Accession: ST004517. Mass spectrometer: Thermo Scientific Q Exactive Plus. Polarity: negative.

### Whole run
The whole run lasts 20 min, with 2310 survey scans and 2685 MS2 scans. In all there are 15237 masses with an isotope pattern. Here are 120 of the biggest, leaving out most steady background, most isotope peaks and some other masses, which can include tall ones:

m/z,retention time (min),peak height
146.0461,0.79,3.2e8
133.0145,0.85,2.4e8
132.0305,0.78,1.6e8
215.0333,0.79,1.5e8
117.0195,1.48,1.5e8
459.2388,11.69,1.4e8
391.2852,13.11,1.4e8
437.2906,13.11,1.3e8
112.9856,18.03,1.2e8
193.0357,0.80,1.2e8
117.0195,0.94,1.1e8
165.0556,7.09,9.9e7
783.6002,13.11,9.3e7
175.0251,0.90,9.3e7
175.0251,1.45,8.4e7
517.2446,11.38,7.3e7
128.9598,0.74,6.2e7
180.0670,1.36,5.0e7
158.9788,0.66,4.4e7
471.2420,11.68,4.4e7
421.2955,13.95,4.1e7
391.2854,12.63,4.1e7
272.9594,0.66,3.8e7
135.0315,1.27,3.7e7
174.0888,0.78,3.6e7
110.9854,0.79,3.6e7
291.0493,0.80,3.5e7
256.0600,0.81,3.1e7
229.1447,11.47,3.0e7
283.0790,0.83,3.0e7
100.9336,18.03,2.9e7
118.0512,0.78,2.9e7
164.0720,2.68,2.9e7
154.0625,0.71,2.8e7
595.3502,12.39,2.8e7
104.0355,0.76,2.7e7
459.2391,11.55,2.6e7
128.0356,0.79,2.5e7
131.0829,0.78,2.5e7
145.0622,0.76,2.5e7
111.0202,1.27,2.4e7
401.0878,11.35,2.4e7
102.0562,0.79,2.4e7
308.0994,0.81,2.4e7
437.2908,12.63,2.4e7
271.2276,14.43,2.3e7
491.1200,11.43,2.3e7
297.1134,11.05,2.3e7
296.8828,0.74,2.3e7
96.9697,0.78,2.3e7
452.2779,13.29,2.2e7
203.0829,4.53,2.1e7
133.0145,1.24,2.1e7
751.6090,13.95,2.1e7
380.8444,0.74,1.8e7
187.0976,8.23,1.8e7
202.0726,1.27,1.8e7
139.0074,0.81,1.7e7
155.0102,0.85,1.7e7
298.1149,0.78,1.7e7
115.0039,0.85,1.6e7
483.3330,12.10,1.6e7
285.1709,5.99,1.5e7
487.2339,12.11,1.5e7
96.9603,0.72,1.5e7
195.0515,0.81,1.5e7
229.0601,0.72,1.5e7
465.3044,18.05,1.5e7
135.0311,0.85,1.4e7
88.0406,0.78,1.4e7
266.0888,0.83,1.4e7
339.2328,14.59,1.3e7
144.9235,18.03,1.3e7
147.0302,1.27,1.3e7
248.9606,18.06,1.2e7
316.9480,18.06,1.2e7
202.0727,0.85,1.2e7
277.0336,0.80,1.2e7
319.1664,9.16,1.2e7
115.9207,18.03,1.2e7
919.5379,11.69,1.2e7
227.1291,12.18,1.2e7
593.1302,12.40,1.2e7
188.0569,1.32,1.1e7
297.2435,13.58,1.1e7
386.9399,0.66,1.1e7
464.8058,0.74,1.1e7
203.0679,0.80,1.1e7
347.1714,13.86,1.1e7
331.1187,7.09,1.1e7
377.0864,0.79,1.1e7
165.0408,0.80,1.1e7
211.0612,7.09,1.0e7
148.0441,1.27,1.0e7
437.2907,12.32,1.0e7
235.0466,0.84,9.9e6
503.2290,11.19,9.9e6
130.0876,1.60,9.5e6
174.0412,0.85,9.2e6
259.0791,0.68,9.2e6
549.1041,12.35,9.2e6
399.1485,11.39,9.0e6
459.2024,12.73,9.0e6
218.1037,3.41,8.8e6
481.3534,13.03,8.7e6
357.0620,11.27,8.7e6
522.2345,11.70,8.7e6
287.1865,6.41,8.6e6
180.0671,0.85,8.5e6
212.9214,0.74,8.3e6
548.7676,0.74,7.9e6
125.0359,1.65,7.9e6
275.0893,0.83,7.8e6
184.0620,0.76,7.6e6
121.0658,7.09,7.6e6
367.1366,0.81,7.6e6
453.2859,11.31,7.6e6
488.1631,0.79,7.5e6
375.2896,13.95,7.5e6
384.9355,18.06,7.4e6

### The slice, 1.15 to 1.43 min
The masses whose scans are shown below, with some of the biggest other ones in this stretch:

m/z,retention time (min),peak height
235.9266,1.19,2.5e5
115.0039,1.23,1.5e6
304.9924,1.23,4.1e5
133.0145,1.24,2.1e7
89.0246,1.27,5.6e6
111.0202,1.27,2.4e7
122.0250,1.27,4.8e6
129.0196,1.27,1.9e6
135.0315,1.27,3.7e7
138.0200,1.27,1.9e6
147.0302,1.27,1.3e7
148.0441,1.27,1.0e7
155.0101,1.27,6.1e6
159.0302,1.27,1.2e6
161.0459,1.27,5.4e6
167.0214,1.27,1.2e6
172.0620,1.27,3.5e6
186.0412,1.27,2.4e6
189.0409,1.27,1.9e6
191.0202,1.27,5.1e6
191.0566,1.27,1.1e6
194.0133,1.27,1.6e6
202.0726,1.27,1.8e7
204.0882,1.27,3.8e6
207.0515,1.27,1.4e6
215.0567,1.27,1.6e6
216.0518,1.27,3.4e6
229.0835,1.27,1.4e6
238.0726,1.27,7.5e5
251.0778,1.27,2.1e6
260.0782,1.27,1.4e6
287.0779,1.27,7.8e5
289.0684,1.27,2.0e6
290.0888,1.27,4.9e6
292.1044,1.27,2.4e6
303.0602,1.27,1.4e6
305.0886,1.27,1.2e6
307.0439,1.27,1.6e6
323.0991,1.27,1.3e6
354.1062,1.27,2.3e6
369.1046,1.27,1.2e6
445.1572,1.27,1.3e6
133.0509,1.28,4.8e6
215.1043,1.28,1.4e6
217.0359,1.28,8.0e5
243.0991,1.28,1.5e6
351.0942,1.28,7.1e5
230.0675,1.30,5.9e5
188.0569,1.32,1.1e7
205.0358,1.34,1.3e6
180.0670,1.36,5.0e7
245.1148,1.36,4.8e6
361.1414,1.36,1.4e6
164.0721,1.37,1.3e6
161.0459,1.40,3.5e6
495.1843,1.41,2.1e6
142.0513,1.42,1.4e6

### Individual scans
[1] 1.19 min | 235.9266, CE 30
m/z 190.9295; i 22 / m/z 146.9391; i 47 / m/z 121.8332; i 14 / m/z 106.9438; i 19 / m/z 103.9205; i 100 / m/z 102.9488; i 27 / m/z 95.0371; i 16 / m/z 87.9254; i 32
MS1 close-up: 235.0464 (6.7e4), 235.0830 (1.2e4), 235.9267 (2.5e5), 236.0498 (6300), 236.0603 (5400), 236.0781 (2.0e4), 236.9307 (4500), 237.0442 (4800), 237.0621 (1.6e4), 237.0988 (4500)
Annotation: Likely inorganic or metal-containing ion.

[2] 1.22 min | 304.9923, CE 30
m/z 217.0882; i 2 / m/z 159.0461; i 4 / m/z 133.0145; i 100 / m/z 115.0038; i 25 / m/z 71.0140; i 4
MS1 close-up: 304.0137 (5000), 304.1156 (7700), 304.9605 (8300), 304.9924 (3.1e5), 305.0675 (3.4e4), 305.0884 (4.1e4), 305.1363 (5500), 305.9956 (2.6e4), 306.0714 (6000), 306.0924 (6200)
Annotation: Ion C6H10O12P-; neutral C6H11O12P, RDBE 2; structure open.
Annotated peaks:
71.0140: C3H3O2-
115.0038: C4H3O4-
133.0145: C4H5O5-

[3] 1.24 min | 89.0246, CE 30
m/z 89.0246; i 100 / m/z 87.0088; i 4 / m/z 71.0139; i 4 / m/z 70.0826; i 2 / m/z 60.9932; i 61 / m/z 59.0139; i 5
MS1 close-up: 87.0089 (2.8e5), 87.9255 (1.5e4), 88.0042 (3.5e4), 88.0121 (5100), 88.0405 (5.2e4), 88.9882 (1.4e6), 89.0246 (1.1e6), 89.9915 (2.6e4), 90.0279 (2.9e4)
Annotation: [M-H]- of C3H6O3; probably Dihydroxyacetone, O=C(CO)CO or a near isomer. The spectrum may be mixed.
Annotated peaks:
59.0139: C2H3O2- loss of CH2O
60.9932: CHO3- loss of C2H4
71.0139: C3H3O2- loss of H2O
89.0246: C3H5O3- (precursor)
Possible structures for C3H6O3 [M-H]- (probability):
35% Dihydroxyacetone, O=C(CO)CO
15% Lactic acid, CC(O)C(=O)O
7% 3-hydroxypropionic acid, O=C(O)CCO
43% not listed

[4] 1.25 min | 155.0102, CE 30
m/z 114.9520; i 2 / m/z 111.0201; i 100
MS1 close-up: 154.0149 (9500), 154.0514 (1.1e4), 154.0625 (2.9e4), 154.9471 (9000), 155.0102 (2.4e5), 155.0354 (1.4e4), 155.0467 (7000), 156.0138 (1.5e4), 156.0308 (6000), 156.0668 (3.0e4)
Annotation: Ion C5H3N2O4-, likely [M-H]- of C5H4N2O4; structure open.
Annotated peaks:
111.0201: C4H3N2O2- loss of CO2
Possible structures for C5H4N2O4 [M-H]- (probability):
42% Orotic acid, O=C(O)c1cc(O)nc(O)n1
5% 1H-pyrazole-3,5-dicarboxylic acid, O=C(O)c1cc(C(=O)O)[nH]n1
4% 2,4-dihydroxypyrimidine-5-carboxylic acid, O=C(O)c1c[nH]c(=O)[nH]c1=O
49% not listed

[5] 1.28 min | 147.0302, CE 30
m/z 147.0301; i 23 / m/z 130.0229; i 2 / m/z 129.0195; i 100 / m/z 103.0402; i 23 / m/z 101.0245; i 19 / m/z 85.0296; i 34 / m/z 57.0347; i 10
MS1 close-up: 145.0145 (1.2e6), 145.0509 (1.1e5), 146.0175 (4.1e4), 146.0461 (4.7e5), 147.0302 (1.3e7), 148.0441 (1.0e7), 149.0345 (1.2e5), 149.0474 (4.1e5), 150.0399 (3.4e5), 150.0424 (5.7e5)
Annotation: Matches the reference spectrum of 2-Hydroxyglutaric acid. Formula C5H8O5, ion [M-H]-, structure O=C(O)CCC(O)C(=O)O. The spectrum does not separate it from 3-Hydroxyglutaric acid (O=C(O)CC(O)CC(=O)O). (Organic acids and derivatives > Hydroxy acids and derivatives).
Annotated peaks:
57.0347: C3H5O- loss of C2H2O4
85.0296: C4H5O2- loss of CH2O3
101.0245: C4H5O3- loss of CH2O2
103.0402: C4H7O3- loss of CO2
129.0195: C5H5O4- loss of H2O
147.0301: C5H7O5- (precursor)

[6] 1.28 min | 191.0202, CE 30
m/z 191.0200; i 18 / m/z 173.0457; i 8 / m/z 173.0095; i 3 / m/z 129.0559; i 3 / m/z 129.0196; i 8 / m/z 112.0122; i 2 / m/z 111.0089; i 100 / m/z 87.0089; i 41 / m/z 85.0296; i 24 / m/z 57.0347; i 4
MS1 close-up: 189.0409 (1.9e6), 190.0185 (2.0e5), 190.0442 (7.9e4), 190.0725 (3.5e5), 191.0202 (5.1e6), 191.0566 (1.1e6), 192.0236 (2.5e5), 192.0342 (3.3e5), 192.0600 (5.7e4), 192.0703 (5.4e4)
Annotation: Citric acid, C6H8O7, [M-H]-, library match (level 2). SMILES O=C(O)CC(O)(CC(=O)O)C(=O)O. (Carboxylic acids and derivatives).
Annotated peaks:
57.0347: C3H5O-
85.0296: C4H5O2-
87.0089: C3H3O3-
111.0089: C5H3O3- loss of CH4O4
129.0196: C5H5O4- loss of CH2O3
173.0095: C6H5O6- loss of H2O
191.0200: C6H7O7- (precursor)

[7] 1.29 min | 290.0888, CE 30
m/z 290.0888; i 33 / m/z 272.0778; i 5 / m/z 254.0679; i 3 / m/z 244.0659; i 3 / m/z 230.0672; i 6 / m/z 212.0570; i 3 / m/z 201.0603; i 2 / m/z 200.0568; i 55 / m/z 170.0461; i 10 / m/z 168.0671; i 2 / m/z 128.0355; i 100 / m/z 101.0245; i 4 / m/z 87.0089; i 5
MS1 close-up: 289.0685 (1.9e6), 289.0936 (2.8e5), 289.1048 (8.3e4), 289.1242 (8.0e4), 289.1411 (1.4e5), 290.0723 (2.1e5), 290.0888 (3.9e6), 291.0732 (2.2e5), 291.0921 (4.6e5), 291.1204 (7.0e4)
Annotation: Ion C11H16NO8-, likely [M-H]- of C11H17NO8; structure open. Class: Carboxylic acids and derivatives.
Annotated peaks:
87.0089: C3H3O3-
101.0245: C4H5O3-
128.0355: C5H6NO3-
170.0461: C7H8NO4-
200.0568: C8H10NO5- loss of C3H6O3
230.0672: C9H12NO6- loss of C2H4O2
272.0778: C11H14NO7- loss of H2O
290.0888: C11H16NO8- (precursor)

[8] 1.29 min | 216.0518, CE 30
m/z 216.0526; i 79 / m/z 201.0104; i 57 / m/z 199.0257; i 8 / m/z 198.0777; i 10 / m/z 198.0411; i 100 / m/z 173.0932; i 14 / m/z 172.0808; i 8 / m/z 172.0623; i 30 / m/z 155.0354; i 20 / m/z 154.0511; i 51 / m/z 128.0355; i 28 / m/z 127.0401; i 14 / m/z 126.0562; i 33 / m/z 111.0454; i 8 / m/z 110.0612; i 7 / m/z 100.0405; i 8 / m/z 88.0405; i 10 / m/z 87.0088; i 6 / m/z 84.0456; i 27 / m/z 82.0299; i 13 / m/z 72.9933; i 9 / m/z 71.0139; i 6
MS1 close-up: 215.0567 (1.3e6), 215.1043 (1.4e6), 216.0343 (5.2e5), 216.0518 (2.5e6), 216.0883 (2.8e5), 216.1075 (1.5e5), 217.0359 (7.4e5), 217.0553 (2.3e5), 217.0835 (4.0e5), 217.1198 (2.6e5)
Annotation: Ion C8H10NO6-, likely [M-H]- of C8H11NO6; structure open. Class: Carboxylic acids and derivatives. This scan alone may not settle the call.
Annotated peaks:
71.0139: C3H3O2-
72.9933: C2HO3-
82.0299: C4H4NO-
84.0456: C4H6NO-
87.0088: C3H3O3-
88.0405: C3H6NO2-
100.0405: C4H6NO2-
110.0612: C6H8NO-
111.0454: C6H7O2-
126.0562: C6H8NO2- loss of C2H2O4
127.0401: C6H7O3- loss of C2H3NO3
128.0355: C5H6NO3- loss of C3H4O3
154.0511: C7H8NO3- loss of CH2O3
155.0354: C7H7O4- loss of CH3NO2
172.0623: C7H10NO4- loss of CO2
198.0411: C8H8NO5- loss of H2O
199.0257: C8H7O6- loss of NH3
216.0526: C8H10NO6- (precursor)
Possible structures for C8H11NO6 [M-H]- (probability):
31% 2-(2-oxopropanoylamino)pentanedioic acid, CC(=O)C(=O)NC(CCC(=O)O)C(=O)O
69% not listed

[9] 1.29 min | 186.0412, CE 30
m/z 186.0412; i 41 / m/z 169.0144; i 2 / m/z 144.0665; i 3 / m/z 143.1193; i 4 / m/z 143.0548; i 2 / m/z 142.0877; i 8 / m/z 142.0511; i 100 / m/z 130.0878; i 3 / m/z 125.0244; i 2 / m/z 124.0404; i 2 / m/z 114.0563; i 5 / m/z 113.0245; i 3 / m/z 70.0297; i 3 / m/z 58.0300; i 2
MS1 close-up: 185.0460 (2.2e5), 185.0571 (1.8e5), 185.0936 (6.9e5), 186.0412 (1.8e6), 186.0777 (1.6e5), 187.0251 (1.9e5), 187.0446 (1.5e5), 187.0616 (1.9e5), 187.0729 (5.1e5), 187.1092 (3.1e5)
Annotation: Ion C7H8NO5-, likely [M-H]- of C7H9NO5; structure open. Class: Carboxylic acids and derivatives.
Annotated peaks:
114.0563: C5H8NO2- loss of C2O3
142.0511: C6H8NO3- loss of CO2
186.0412: C7H8NO5- (precursor)
Possible structures for C7H9NO5 [M-H]- (probability):
18% 6-oxopiperidine-2,4-dicarboxylic acid, O=C1CC(C(=O)O)CC(C(=O)O)N1
7% 6-oxopiperidine-2,3-dicarboxylic acid, O=C1CCC(C(=O)O)C(C(=O)O)N1
4% O=C(O)C(=O)C1CNC(C(=O)O)C1 (in silico)
71% not listed

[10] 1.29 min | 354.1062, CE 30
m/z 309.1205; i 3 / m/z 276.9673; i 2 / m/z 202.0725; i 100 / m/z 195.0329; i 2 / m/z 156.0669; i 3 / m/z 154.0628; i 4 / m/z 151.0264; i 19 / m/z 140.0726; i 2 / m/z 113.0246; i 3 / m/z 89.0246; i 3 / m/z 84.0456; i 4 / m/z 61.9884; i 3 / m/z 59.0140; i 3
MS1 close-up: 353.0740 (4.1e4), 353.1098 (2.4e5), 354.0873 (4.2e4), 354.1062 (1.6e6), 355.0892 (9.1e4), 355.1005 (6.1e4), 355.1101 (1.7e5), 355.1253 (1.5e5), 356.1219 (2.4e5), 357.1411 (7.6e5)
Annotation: Precursor loses C8H13NO5 to 151.0264.

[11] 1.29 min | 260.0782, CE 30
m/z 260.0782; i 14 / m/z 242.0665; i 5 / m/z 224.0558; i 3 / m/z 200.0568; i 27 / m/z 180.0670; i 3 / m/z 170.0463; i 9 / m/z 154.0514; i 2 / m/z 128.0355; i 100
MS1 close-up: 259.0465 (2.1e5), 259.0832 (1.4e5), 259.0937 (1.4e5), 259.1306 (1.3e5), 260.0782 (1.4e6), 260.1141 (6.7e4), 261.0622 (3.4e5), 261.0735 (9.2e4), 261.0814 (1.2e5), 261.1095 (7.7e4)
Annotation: Ion formula C10H14NO7-; adduct and structure open. Class: Carboxylic acids and derivatives.
Annotated peaks:
128.0355: C5H6NO3-
170.0463: C7H8NO4- loss of C3H6O3
200.0568: C8H10NO5- loss of C2H4O2
242.0665: C10H12NO6- loss of H2O
260.0782: C10H14NO7- (precursor)

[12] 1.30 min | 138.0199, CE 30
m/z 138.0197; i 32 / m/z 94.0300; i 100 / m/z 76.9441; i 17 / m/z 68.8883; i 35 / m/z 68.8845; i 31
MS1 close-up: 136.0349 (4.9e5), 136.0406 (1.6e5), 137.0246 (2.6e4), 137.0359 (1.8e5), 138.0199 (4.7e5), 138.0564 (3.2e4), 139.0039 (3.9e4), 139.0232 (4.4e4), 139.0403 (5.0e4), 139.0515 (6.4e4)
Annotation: Ion C6H4NO3-, likely [M-H]- of C6H5NO3; structure open.
Annotated peaks:
94.0300: C5H4NO- loss of CO2
138.0197: C6H4NO3- (precursor)
Possible structures for C6H5NO3 [M-H]- (probability):
37% 6-hydroxynicotinate, O=C(O)c1ccc(=O)[nH]c1
6% 2-oxo-1H-pyridine-3-carboxylic acid, O=C(O)c1ccc[nH]c1=O
57% not listed

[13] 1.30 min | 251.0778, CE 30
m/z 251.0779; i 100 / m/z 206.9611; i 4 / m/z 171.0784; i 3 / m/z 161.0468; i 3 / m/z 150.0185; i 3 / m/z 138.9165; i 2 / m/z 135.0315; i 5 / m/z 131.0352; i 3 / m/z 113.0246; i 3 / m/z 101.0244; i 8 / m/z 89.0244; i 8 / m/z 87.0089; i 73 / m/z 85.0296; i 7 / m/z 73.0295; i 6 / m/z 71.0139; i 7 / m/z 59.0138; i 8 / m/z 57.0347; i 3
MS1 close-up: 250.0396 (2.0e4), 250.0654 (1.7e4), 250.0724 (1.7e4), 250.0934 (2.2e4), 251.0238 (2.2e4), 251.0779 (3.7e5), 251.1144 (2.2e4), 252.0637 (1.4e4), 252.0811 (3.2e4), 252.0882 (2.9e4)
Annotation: Ion formula C9H15O8-; adduct and structure open. Class: Organooxygen compounds.
Annotated peaks:
57.0347: C3H5O-
59.0138: C2H3O2-
71.0139: C3H3O2-
73.0295: C3H5O2-
85.0296: C4H5O2-
87.0089: C3H3O3-
89.0244: C3H5O3-
101.0244: C4H5O3-
251.0779: C9H15O8- (precursor)

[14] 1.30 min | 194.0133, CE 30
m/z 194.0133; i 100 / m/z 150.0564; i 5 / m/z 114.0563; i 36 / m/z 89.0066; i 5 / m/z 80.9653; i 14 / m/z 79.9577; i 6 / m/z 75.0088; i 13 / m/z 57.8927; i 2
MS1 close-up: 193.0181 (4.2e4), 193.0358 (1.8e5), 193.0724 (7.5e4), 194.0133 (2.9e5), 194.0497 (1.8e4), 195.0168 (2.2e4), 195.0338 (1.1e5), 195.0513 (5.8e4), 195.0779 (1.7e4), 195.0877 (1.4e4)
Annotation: Tentative composition C5H8NO5S-.
Annotated peaks:
75.0088: C2H3O3-
80.9653: HO3S-
89.0066: C3H5OS-
114.0563: C5H8NO2- loss of SO3
194.0133: C5H8NO5S- (precursor)
Possible structures for C5H9NO5S [M-H]- (probability):
20% 1-sulfopyrrolidine-2-carboxylic acid, O=C(O)C1CCCN1S(=O)(=O)O
4% 2-(sulfoamino)pent-3-enoic acid, CC=CC(NS(=O)(=O)O)C(=O)O
76% not listed

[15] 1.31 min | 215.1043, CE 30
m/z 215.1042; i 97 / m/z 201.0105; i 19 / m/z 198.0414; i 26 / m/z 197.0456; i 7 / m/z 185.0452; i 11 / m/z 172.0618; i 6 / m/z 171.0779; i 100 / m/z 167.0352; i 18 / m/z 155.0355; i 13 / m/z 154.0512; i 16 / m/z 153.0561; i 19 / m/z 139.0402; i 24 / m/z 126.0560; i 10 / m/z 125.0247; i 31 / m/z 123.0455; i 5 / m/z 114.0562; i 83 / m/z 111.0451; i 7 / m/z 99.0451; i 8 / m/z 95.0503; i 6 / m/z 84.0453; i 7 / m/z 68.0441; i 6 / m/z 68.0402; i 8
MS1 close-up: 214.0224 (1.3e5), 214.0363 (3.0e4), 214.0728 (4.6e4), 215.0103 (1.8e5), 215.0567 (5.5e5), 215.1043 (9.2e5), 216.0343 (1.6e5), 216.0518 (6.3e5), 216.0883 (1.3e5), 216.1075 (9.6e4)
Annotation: Ion C9H15N2O4-, likely [M-H]- of C9H16N2O4; structure open. Class: Carboxylic acids and derivatives.
Annotated peaks:
84.0453: C4H6NO-
95.0503: C6H7O-
99.0451: C5H7O2-
111.0451: C6H7O2-
114.0562: C5H8NO2-
123.0455: C7H7O2- loss of C2H8N2O2
125.0247: C6H5O3- loss of C3H10N2O
126.0560: C6H8NO2- loss of C3H7NO2
139.0402: C7H7O3- loss of C2H8N2O
153.0561: C8H9O3- loss of CH6N2O
154.0512: C7H8NO3- loss of C2H7NO
155.0355: C7H7O4- loss of C2H8N2
171.0779: C7H11N2O3- loss of C2H4O
172.0618: C7H10NO4- loss of C2H5N
215.1042: C9H15N2O4- (precursor)
Possible structures for C9H16N2O4 [M-H]- (probability):
20% H-thr-pro-oh, CC(O)C(N)C(=O)N1CCCC1C(=O)O
10% prolylthreonine, CC(O)C(NC(=O)C1CCCN1)C(=O)O
70% not listed

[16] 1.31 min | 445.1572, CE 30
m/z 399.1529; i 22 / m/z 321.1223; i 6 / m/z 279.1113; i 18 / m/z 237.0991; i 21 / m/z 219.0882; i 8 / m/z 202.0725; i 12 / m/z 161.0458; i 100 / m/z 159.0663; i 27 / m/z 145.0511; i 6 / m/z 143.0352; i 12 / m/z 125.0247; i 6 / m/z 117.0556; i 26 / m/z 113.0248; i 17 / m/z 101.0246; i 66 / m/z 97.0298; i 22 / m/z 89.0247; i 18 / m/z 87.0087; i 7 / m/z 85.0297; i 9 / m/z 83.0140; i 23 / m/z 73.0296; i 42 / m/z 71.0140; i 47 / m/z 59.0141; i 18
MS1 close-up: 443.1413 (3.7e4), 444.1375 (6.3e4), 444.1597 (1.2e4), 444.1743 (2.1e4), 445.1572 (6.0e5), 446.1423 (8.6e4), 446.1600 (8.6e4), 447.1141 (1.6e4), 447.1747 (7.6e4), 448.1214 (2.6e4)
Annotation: Ion formula C16H29O14-; adduct and structure open. Class: Organooxygen compounds.
Annotated peaks:
59.0141: C2H3O2-
71.0140: C3H3O2-
73.0296: C3H5O2-
83.0140: C4H3O2-
85.0297: C4H5O2-
87.0087: C3H3O3-
89.0247: C3H5O3-
97.0298: C5H5O2-
101.0246: C4H5O3-
113.0248: C5H5O3-
117.0556: C5H9O3-
125.0247: C6H5O3-
143.0352: C6H7O4-
145.0511: C6H9O4-
159.0663: C7H11O4-
161.0458: C6H9O5-
219.0882: C9H15O6-
237.0991: C9H17O7-

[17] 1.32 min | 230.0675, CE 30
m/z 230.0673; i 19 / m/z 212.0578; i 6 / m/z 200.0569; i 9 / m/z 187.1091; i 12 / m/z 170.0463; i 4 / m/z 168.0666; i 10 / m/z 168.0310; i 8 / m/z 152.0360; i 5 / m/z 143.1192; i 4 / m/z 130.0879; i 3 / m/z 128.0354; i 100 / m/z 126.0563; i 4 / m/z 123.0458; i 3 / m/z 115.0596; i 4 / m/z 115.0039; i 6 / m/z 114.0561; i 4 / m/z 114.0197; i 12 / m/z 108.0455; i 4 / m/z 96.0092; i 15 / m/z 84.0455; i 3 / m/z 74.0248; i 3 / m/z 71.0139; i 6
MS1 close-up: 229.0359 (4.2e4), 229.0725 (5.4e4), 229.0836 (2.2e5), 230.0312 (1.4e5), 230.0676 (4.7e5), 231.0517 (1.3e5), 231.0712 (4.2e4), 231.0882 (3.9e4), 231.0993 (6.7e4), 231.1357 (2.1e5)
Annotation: Ion C9H12NO6-, likely [M-H]- of C9H13NO6; structure open. Class: Carboxylic acids and derivatives.
Annotated peaks:
71.0139: C3H3O2-
96.0092: C4H2NO2-
114.0197: C4H4NO3-
114.0561: C5H8NO2-
115.0039: C4H3O4-
126.0563: C6H8NO2-
128.0354: C5H6NO3-
152.0360: C7H6NO3- loss of C2H6O3
168.0310: C7H6NO4- loss of C2H6O2
168.0666: C8H10NO3- loss of CH2O3
170.0463: C7H8NO4- loss of C2H4O2
200.0569: C8H10NO5- loss of CH2O
230.0673: C9H12NO6- (precursor)
Possible structures for C9H13NO6 [M-H]- (probability):
8% 2-(3-oxobutanoylamino)pentanedioic acid, CC(=O)CC(=O)NC(CCC(=O)O)C(=O)O
7% 2-(diacetylamino)pentanedioic acid, CC(=O)N(C(C)=O)C(CCC(=O)O)C(=O)O
85% not listed

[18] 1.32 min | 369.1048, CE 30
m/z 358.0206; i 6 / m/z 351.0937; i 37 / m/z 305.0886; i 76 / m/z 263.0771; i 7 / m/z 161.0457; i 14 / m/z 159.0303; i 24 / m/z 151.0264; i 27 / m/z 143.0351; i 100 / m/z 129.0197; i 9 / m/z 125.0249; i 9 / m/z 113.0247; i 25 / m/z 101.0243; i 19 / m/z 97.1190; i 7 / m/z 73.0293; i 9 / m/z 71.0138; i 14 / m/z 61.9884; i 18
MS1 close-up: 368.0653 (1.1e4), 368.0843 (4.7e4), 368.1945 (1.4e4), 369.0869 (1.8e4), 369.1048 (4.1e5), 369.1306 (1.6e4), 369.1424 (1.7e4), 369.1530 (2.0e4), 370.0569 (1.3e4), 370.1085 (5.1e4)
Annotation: Tentative composition C13H21O12-.
Annotated peaks:
71.0138: C3H3O2-
73.0293: C3H5O2-
101.0243: C4H5O3-
113.0247: C5H5O3-
125.0249: C6H5O3-
129.0197: C5H5O4-
143.0351: C6H7O4-
159.0303: C6H7O5-
161.0457: C6H9O5-
263.0771: C10H15O8-
305.0886: C12H17O9- loss of CH2O2 + H2O
351.0937: C13H19O11- loss of H2O

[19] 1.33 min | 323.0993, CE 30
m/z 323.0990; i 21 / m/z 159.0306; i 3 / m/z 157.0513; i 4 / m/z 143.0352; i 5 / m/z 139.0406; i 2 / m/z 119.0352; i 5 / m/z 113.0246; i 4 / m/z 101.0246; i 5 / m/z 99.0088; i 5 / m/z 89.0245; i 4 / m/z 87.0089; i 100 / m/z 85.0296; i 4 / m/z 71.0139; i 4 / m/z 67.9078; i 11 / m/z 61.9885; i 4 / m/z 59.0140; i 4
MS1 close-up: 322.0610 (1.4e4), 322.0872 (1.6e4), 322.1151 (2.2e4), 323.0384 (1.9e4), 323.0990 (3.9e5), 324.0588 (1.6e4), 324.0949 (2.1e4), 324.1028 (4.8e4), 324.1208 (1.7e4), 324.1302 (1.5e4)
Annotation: Comes out with scan 18, and the two masses fit one molecule, C12H20O10, as [M+HCOO]- there and [M-H]- here. That would make the ion C12H19O10-.
Annotated peaks:
59.0140: C2H3O2-
87.0089: C3H3O3-
89.0245: C3H5O3-
99.0088: C4H3O3-
101.0246: C4H5O3-
113.0246: C5H5O3-
119.0352: C4H7O4-
143.0352: C6H7O4-
157.0513: C7H9O4-
323.0990: C12H19O10- (precursor)

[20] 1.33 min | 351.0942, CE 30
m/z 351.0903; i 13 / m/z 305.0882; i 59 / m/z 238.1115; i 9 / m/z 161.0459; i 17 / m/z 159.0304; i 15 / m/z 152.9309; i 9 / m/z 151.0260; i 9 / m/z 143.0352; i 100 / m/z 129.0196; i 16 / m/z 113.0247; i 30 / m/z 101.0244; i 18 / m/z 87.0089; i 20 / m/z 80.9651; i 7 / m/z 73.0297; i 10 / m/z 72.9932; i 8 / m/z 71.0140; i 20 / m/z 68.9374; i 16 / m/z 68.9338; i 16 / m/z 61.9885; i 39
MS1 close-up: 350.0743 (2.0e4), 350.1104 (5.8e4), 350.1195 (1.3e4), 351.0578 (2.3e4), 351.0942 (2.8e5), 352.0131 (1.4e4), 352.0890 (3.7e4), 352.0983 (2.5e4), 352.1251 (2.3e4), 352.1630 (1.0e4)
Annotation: Comes out with scan 18, whose fragments include this mass, so it may be a piece formed before the scan. Going by this scan only: Tentative composition C13H19O11-.
Annotated peaks:
71.0140: C3H3O2-
72.9932: C2HO3-
73.0297: C3H5O2-
87.0089: C3H3O3-
101.0244: C4H5O3-
113.0247: C5H5O3-
129.0196: C5H5O4-
143.0352: C6H7O4-
159.0304: C6H7O5-
161.0459: C6H9O5-
305.0882: C12H17O9- loss of CH2O2
351.0903: C13H19O11- (precursor)

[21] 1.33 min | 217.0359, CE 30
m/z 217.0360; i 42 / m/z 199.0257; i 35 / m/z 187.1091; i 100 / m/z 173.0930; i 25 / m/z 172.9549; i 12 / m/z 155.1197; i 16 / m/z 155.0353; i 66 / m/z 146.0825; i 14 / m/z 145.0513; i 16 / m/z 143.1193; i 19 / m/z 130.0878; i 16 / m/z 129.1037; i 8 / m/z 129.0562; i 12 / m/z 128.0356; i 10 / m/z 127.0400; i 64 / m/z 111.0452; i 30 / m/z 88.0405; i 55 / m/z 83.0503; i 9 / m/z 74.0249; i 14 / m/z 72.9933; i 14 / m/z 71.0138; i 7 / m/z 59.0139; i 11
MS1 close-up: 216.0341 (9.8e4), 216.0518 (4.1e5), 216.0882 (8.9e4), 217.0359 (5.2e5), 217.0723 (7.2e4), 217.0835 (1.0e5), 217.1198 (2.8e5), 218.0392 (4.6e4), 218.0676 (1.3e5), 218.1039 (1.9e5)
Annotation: Ion formula C8H9O7-; adduct and structure open.

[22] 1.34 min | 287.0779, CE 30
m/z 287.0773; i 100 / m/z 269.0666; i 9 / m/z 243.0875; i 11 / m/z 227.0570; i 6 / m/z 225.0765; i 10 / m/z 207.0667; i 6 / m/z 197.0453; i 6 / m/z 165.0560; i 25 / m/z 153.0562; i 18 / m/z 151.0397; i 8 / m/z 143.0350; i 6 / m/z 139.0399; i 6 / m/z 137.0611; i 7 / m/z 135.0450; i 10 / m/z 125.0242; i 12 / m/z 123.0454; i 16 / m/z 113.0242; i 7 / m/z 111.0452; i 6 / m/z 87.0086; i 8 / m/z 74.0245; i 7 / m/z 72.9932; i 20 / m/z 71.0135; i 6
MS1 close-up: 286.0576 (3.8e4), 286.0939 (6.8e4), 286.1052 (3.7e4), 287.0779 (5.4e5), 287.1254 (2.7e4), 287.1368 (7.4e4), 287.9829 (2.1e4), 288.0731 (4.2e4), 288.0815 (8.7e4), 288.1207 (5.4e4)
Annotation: Ion formula C12H15O8-; adduct and structure open.
Annotated peaks:
71.0135: C3H3O2-
72.9932: C2HO3-
87.0086: C3H3O3-
111.0452: C6H7O2-
113.0242: C5H5O3-
123.0454: C7H7O2-
125.0242: C6H5O3-
135.0450: C8H7O2-
137.0611: C8H9O2-
139.0399: C7H7O3-
143.0350: C6H7O4-
151.0397: C8H7O3-
153.0562: C8H9O3-
165.0560: C9H9O3-
197.0453: C9H9O5- loss of C3H6O3
207.0667: C11H11O4- loss of CH4O4
225.0765: C11H13O5- loss of CH2O3
227.0570: C10H11O6- loss of C2H4O2
243.0875: C11H15O6- loss of CO2
269.0666: C12H13O7- loss of H2O
287.0773: C12H15O8- (precursor)

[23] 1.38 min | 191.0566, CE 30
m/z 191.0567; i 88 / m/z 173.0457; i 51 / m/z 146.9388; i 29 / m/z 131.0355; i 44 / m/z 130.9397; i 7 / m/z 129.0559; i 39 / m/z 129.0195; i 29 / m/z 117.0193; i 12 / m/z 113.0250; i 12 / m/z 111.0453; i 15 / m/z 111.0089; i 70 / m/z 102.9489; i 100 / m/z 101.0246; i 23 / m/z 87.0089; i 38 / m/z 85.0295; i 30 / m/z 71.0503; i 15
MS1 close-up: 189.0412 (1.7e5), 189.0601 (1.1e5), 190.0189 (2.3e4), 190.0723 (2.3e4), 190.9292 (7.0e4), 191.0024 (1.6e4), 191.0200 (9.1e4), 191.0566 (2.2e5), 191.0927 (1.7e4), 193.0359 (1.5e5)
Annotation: Ion formula C7H11O6-; adduct and structure open.
Annotated peaks:
71.0503: C4H7O-
85.0295: C4H5O2-
87.0089: C3H3O3-
101.0246: C4H5O3- loss of C3H6O3
111.0089: C5H3O3-
111.0453: C6H7O2- loss of CH4O4
113.0250: C5H5O3- loss of C2H6O3
117.0193: C4H5O4- loss of C3H6O2
129.0195: C5H5O4- loss of C2H6O2
129.0559: C6H9O3- loss of CH2O3
131.0355: C5H7O4- loss of C2H4O2
173.0457: C7H9O5- loss of H2O
191.0567: C7H11O6- (precursor)

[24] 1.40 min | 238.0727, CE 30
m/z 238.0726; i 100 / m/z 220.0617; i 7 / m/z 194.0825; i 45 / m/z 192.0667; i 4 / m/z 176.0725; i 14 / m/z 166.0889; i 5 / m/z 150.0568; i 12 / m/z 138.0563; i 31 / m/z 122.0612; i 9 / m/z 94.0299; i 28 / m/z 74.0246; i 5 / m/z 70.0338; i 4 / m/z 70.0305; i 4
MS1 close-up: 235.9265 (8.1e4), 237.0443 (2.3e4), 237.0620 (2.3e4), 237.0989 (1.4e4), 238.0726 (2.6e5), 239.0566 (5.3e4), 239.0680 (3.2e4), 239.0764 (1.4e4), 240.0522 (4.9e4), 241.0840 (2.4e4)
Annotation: Ion formula C11H12NO5-; adduct and structure open.
Annotated peaks:
70.0305: C3H4NO-
74.0246: C2H4NO2-
94.0299: C5H4NO-
122.0612: C7H8NO-
138.0563: C7H8NO2-
150.0568: C8H8NO2- loss of C3H4O3
176.0725: C10H10NO2- loss of CH2O3
192.0667: C10H10NO3- loss of CH2O2
194.0825: C10H12NO3- loss of CO2
220.0617: C11H10NO4- loss of H2O
238.0726: C11H12NO5- (precursor)

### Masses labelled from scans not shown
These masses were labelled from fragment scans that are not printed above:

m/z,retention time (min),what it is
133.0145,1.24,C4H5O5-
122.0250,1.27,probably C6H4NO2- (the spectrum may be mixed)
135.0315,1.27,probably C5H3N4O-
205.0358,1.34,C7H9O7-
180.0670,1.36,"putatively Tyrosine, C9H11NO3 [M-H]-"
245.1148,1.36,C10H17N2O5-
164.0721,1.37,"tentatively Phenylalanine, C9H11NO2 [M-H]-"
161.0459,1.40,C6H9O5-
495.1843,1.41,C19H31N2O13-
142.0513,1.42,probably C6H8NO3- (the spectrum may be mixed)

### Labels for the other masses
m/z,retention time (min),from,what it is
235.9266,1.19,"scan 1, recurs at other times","probably an inorganic or metal-containing ion (perhaps background, or a peak's tail)"
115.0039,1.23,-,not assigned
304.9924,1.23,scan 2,C6H10O12P-
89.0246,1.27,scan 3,"likely Dihydroxyacetone or an isomer, C3H6O3 [M-H]- (the spectrum may be mixed)"
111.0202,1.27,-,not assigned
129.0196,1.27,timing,probably [M-H-H2O]- of the molecule that gives 147.0302 (putatively 2-Hydroxyglutaric acid or an isomer)
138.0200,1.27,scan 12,probably C6H5NO3 [M-H]-
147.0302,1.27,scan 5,"putatively 2-Hydroxyglutaric acid or an isomer, C5H8O5 [M-H]-"
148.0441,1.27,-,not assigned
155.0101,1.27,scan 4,probably C5H4N2O4 [M-H]-
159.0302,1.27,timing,probably an in-source fragment of the molecule that gives 369.1046 (tentatively C12H20O10)
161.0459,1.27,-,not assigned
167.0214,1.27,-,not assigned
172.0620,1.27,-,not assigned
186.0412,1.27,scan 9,probably C7H9NO5 [M-H]-
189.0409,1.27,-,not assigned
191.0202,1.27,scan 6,"putatively Citric acid, C6H8O7 [M-H]-"
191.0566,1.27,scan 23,C7H11O6-
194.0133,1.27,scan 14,tentatively C5H8NO5S-
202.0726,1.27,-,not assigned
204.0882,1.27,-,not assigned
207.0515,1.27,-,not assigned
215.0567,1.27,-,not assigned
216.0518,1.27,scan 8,probably C8H11NO6 [M-H]-
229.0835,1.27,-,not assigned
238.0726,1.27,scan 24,C11H12NO5-
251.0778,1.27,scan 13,C9H15O8-
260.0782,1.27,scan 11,C10H14NO7-
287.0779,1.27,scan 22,C12H15O8-
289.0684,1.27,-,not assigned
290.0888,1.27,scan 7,probably C11H17NO8 [M-H]-
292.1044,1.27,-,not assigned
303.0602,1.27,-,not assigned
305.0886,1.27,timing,probably [M-H-H2O]- of the molecule that gives 369.1046 (tentatively C12H20O10)
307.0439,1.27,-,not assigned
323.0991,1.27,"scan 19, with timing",probably [M-H]- of the molecule that gives 369.1046 (tentatively C12H20O10)
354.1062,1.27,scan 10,not assigned
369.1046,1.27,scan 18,"tentatively C13H21O12-, which with 323.0991, 305.0886, 159.0302 and 351.0942 fits [M+HCOO]- of C12H20O10"
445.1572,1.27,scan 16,C16H29O14-
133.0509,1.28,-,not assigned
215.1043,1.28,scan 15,probably C9H16N2O4 [M-H]-
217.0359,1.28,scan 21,probably C8H9O7-
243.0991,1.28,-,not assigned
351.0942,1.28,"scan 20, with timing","C13H19O11-, probably an in-source fragment of the molecule that gives 369.1046 (tentatively C12H20O10)"
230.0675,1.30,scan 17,probably C9H13NO6 [M-H]-
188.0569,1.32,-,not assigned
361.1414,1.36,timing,probably [2M-H]- of the molecule that gives 180.0670 (putatively Tyrosine)

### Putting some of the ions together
- At 1.27 min, 2 masses probably come from one molecule, putatively 2-Hydroxyglutaric acid or an isomer (C5H8O5): 147.0302 [M-H]- and 129.0196 [M-H-H2O]-.
- At 1.27 min, 5 masses probably come from one molecule, C12H20O10: 369.1046 [M+HCOO]-, 323.0991 [M-H]-, 305.0886 [M-H-H2O]-, 159.0302 fragment and 351.0942 fragment.
- At 1.36 min, 2 masses probably come from one molecule, putatively Tyrosine (C9H11NO3): 180.0670 [M-H]- and 361.1414 [2M-H]-.